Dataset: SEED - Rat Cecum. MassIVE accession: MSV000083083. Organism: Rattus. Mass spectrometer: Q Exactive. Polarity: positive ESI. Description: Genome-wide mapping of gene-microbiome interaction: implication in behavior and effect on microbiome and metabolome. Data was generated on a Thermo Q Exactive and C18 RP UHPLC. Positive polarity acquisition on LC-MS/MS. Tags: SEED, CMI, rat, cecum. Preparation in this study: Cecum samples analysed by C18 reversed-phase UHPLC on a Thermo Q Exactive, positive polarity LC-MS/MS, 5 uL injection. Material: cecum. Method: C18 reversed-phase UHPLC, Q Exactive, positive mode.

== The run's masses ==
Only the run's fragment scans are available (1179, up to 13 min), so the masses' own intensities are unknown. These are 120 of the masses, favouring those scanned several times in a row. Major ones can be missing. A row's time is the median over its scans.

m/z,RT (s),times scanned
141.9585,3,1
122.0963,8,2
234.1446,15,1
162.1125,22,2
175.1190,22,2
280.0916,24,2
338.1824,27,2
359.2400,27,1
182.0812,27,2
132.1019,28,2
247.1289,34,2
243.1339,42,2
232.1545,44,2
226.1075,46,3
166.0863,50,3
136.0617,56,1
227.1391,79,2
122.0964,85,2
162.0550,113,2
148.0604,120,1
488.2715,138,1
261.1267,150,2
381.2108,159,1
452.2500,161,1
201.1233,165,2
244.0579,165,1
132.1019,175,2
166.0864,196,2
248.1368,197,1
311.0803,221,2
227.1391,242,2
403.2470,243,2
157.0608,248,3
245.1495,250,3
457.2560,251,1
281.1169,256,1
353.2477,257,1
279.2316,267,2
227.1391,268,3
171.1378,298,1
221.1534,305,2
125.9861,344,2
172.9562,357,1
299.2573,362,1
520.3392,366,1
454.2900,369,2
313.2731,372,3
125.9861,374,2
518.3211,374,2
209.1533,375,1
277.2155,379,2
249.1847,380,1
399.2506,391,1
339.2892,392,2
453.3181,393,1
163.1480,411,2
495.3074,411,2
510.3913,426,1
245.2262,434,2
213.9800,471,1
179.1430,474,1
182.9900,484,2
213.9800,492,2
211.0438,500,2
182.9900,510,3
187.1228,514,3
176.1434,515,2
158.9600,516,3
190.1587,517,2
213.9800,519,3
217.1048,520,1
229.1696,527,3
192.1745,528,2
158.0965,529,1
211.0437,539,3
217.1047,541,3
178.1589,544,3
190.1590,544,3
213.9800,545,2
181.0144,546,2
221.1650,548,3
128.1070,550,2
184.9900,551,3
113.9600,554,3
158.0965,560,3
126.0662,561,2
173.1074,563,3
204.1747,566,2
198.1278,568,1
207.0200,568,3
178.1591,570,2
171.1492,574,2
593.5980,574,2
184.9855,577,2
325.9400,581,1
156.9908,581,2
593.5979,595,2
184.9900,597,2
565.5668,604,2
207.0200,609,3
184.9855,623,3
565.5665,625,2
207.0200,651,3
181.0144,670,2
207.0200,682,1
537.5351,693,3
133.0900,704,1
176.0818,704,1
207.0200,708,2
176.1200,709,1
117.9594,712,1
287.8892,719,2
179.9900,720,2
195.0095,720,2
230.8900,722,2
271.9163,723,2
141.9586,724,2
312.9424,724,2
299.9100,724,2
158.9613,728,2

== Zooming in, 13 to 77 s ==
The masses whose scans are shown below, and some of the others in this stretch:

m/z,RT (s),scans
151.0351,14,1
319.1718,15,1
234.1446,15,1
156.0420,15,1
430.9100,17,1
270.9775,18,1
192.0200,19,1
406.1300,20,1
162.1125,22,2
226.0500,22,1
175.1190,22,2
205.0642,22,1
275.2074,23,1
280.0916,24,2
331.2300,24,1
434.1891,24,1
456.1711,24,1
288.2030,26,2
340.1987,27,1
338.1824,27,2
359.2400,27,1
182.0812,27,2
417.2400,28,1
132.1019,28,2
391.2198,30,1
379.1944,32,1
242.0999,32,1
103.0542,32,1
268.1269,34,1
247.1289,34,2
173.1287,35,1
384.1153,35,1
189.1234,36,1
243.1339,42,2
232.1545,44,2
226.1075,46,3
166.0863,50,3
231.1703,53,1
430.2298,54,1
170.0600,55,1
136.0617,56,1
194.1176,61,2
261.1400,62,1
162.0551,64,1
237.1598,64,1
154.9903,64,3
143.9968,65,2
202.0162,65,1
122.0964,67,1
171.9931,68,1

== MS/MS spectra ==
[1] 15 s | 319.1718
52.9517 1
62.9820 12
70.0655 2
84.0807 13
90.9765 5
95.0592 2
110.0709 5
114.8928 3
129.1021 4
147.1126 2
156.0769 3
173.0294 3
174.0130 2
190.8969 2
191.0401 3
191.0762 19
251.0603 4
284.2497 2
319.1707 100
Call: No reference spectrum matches. No confident formula. By mass alone: 156.0769 C6H10N3O2+, 110.0709 C5H8N3+, 84.0807 C5H10N+, 70.0655 C4H8N+. Commonly read as 110.0709 (histidine immonium), 84.0807 (lysine or pipecolate immonium), though other structures fit.

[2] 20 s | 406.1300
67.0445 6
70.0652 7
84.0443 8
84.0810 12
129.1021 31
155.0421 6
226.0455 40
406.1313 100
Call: C14H25NNaO11+; most likely C14H25NO11 as [M+Na]+. No structure assigned. A better scan would help confirm this.
Peak assignments:
  70.0652 = C4H8N+
  84.0443 = C4H6NO+
  84.0810 = C5H10N+
  406.1313 = C14H25NNaO11+ (precursor)
Structure candidates for C14H25NO11 [M+Na]+, most likely first:
  Glycan Lacto-N-biose, CC(=O)NC1C(O)OC(CO)C(O)C1OC1OC(CO)C(O)C(O)C1O: 0.12
  CC(=O)NC1C(CO)OC(O)C(O)C1OC1OC(CO)C(O)C(O)C1O: 0.06
  CC(=O)NC1C(O)OC(CO)C(O)C1OC1(CO)OC(CO)C(O)C1O: 0.05
  GlcNAcbeta1-3Galbeta, CC(=O)NC1C(OC2C(O)C(O)OC(CO)C2O)OC(CO)C(O)C1O: 0.04
  Gal.beta.1-4GlcNAc, CC(=O)NC1C(O)OC(CO)C(OC2OC(CO)C(O)C(O)C2O)C1O: 0.03
  none of these: 0.70

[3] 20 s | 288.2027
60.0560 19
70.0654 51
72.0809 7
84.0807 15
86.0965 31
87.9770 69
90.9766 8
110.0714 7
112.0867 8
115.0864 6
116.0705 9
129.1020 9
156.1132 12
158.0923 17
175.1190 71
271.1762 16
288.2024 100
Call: C12H26N5O3+; most likely C12H25N5O3 as [M+H]+. No structure assigned. Class: Carboxylic acids and derivatives.
Peak assignments:
  70.0654 = C4H8N+
  72.0809 = C4H10N+
  84.0807 = C5H10N+
  86.0965 = C5H12N+
  110.0714 = C5H8N3+
  112.0867 = C5H10N3+
  115.0864 = C5H11N2O+
  116.0705 = C5H10NO2+
  129.1020 = C6H13N2O+
  156.1132 = C7H14N3O+
  158.0923 = C6H12N3O2+
  175.1190 = C6H15N4O2+
  271.1762 = C12H23N4O3+ loss of NH3
  288.2024 = C12H26N5O3+ (precursor)
Structure candidates for C12H25N5O3 [M+H]+, most likely first:
  Arginylleucine, CC(C)CC(NC(=O)C(N)CCCNC(=N)N)C(=O)O: 0.23
  CCC(C)C(NC(=O)C(N)CCCN=C(N)N)C(=O)O: 0.03
  none of these: 0.74

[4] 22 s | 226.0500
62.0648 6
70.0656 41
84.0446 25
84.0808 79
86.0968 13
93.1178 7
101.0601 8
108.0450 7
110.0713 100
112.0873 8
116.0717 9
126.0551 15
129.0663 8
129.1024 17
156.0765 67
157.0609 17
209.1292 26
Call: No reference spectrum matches. No confident formula. By mass alone: 129.0663 C5H9N2O2+, 110.0713 C5H8N3+, 108.0450 C6H6NO+, 101.0601 C5H9O2+, 86.0968 C5H12N+, 84.0446 C4H6NO+, 70.0656 C4H8N+. Commonly read as 110.0713 (histidine immonium), 84.0446 (glutamate or glutamine fragment), 70.0656 (proline immonium), though other structures fit.

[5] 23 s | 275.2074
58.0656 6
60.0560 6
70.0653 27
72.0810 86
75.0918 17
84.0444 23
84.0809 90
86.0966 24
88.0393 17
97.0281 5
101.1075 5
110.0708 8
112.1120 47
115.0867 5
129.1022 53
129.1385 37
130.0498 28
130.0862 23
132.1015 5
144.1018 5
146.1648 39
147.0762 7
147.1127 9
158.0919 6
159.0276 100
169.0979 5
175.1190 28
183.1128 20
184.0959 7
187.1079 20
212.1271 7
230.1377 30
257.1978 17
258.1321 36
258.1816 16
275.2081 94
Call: C12H27N4O3+; most likely C12H26N4O3 as [M+H]+. No structure assigned. Class: Carboxylic acids and derivatives.
Peak assignments:
  58.0656 = C3H8N+
  70.0653 = C4H8N+
  72.0810 = C4H10N+
  75.0918 = C3H11N2+
  84.0444 = C4H6NO+
  84.0809 = C5H10N+
  86.0966 = C5H12N+
  88.0393 = C3H6NO2+
  97.0281 = C5H5O2+
  101.1075 = C5H13N2+
  110.0708 = C5H8N3+
  112.1120 = C7H14N+
  115.0867 = C5H11N2O+
  129.1022 = C6H13N2O+
  129.1385 = C7H17N2+
  130.0498 = C5H8NO3+
  130.0862 = C6H12NO2+
  132.1015 = C6H14NO2+
  144.1018 = C7H14NO2+
  146.1648 = C7H20N3+
  147.0762 = C5H11N2O3+
  147.1127 = C6H15N2O2+
  158.0919 = C6H12N3O2+
  175.1190 = C6H15N4O2+
  183.1128 = C9H15N2O2+
  187.1079 = C8H15N2O3+ loss of C4H12N2
  257.1978 = C12H25N4O2+ loss of H2O
  258.1816 = C12H24N3O3+ loss of NH3
  275.2081 = C12H27N4O3+ (precursor)
Structure candidates for C12H26N4O3 [M+H]+, most likely first:
  NCCCNCCCCNC(=O)CCC(N)C(=O)O: 0.28
  NCCCCNCCCNC(=O)CCC(N)C(=O)O (in silico): 0.10
  none of these: 0.62

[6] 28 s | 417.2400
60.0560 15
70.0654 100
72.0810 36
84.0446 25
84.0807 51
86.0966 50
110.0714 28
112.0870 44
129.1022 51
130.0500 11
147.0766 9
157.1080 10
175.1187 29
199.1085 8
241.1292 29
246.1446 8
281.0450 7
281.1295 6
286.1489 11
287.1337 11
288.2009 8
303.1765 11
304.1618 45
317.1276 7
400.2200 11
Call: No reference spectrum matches. No confident formula. By mass alone: 157.1080 C6H13N4O+, 147.0766 C5H11N2O3+, 130.0500 C5H8NO3+, 129.1022 C6H13N2O+, 112.0870 C5H10N3+, 110.0714 C5H8N3+, 86.0966 C5H12N+, 84.0807 C5H10N+, 84.0446 C4H6NO+, 72.0810 C4H10N+, 70.0654 C4H8N+. Commonly read as 110.0714 (histidine immonium), 86.0966 (leucine or isoleucine immonium), 84.0807 (lysine or pipecolate immonium), though other structures fit.

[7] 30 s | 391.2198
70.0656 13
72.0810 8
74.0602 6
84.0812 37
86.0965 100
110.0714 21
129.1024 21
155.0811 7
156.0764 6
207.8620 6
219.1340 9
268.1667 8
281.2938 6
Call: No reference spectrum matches. No confident formula. By mass alone: 156.0764 C6H10N3O2+, 155.0811 C7H11N2O2+, 129.1024 C6H13N2O+, 110.0714 C5H8N3+, 86.0965 C5H12N+, 84.0812 C5H10N+, 74.0602 C3H8NO+, 72.0810 C4H10N+, 70.0656 C4H8N+. Commonly read as 110.0714 (histidine immonium), 86.0965 (leucine or isoleucine immonium), 84.0812 (lysine or pipecolate immonium), though other structures fit.

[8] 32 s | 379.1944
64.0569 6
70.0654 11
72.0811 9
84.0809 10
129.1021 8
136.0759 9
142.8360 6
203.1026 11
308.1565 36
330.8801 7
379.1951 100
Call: Tentative composition C16H28N4NaO5+. Another ion of the same compound would help confirm this.
Peak assignments:
  70.0654 = C4H8N+
  72.0811 = C4H10N+
  84.0809 = C5H10N+
  129.1021 = C6H13N2O+
  136.0759 = C8H10NO+
  203.1026 = C8H15N2O4+
  379.1951 = C16H28N4NaO5+ (precursor)

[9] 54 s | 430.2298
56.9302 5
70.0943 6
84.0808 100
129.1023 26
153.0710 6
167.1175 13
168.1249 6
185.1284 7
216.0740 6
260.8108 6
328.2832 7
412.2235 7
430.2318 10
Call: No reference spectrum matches. No confident formula. By mass alone: 167.1175 C9H15N2O+, 129.1023 C6H13N2O+, 84.0808 C5H10N+. Commonly read as 84.0808 (lysine or pipecolate immonium), though other structures fit.

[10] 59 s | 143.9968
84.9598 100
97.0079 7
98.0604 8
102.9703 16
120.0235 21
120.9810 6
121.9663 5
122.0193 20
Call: Reads as inorganic or metal-containing ion. A better scan would help confirm this.

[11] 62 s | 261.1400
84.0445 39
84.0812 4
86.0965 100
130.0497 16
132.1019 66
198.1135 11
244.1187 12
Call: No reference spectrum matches. No confident formula. By mass alone: 86.0965 C5H12N+, 84.0445 C4H6NO+. Commonly read as 86.0965 (leucine or isoleucine immonium), 84.0445 (glutamate or glutamine fragment), though other structures fit.

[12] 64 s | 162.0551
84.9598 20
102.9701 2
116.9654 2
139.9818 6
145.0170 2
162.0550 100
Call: Tentative composition C9H8NO2+. A better scan would help confirm this.

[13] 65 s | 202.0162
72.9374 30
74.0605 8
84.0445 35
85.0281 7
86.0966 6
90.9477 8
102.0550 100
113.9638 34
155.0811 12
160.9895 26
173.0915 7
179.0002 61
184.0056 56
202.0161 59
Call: Probably not a sample metabolite as such: iron adduct ion, FeC6H12NO3+.

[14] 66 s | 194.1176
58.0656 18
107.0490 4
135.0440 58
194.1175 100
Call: [M]+ of C11H16NO2; best candidate, uncertain: (4-carboxyphenyl)methyl-trimethylazanium, C[N+](C)(C)Cc1ccc(C(=O)O)cc1.
Peak assignments:
  58.0656 = C3H8N+
  107.0490 = C7H7O+ loss of C4H9NO
  135.0440 = C8H7O2+ loss of C3H9N
  194.1175 = C11H16NO2+ (precursor)
Structure candidates for C11H16NO2 [M]+, most likely first:
  (4-carboxyphenyl)methyl-trimethylazanium, C[N+](C)(C)Cc1ccc(C(=O)O)cc1: 0.58
  (3-carboxyphenyl)methyl-trimethylazanium, C[N+](C)(C)Cc1cccc(C(=O)O)c1: 0.06
  none of these: 0.36

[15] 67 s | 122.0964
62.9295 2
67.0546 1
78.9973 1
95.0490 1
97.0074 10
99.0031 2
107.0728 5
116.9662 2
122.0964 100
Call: C8H12N+; most likely C8H11N as [M+H]+. No structure assigned.

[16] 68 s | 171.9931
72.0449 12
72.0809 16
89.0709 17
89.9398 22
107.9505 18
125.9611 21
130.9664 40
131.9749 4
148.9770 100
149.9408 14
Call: Reads as inorganic or metal-containing ion.

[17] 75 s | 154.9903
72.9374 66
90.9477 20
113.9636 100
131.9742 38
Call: Reads as inorganic or metal-containing ion.

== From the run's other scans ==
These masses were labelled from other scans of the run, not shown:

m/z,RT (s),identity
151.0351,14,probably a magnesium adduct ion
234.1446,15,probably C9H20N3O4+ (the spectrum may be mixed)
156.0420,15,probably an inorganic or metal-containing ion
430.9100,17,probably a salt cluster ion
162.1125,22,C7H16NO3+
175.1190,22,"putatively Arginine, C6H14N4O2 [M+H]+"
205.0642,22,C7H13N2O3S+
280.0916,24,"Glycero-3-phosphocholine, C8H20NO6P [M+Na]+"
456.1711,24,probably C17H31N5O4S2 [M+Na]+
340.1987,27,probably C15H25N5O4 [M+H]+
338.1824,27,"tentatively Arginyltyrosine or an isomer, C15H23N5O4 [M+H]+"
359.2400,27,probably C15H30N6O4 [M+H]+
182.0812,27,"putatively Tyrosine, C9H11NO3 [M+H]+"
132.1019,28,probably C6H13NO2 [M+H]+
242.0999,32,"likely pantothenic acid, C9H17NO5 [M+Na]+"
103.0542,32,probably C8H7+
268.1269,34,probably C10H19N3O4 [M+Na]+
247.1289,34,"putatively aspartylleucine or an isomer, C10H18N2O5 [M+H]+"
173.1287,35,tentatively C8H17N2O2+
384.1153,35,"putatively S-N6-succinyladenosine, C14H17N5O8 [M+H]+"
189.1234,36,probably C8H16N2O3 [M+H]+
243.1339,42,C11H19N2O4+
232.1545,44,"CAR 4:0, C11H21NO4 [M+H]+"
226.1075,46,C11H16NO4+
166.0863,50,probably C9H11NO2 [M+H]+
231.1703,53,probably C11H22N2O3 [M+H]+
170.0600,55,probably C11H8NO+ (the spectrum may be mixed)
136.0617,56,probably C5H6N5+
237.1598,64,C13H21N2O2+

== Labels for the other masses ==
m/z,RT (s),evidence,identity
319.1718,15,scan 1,not assigned
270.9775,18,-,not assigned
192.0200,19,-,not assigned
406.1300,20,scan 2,probably C14H25NO11 [M+Na]+
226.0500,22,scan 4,not assigned
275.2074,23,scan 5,probably C12H26N4O3 [M+H]+
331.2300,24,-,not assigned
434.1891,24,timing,probably [M+H]+ of the molecule that gives 456.1711 (C17H31N5O4S2)
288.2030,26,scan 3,probably C12H25N5O3 [M+H]+
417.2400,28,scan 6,not assigned
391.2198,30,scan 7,not assigned
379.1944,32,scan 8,tentatively C16H28N4NaO5+
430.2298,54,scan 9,not assigned
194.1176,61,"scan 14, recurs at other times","tentatively (4-carboxyphenyl)methyl-trimethylazanium, C11H16NO2 [M]+, usually a lab contaminant (perhaps background, or a peak's tail)"
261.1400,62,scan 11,not assigned
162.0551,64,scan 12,tentatively C9H8NO2+
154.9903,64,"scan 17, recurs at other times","probably an inorganic or metal-containing ion (perhaps background, or a peak's tail)"
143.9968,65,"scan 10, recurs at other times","probably an inorganic or metal-containing ion (perhaps background, or a peak's tail)"
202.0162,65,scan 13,probably an iron adduct ion
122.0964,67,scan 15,probably C8H11N [M+H]+
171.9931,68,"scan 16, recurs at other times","probably an inorganic or metal-containing ion (perhaps background, or a peak's tail)"

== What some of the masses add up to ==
- At 24 s, 2 masses probably come from one molecule, C17H31N5O4S2: 456.1711 [M+Na]+ and 434.1891 [M+H]+.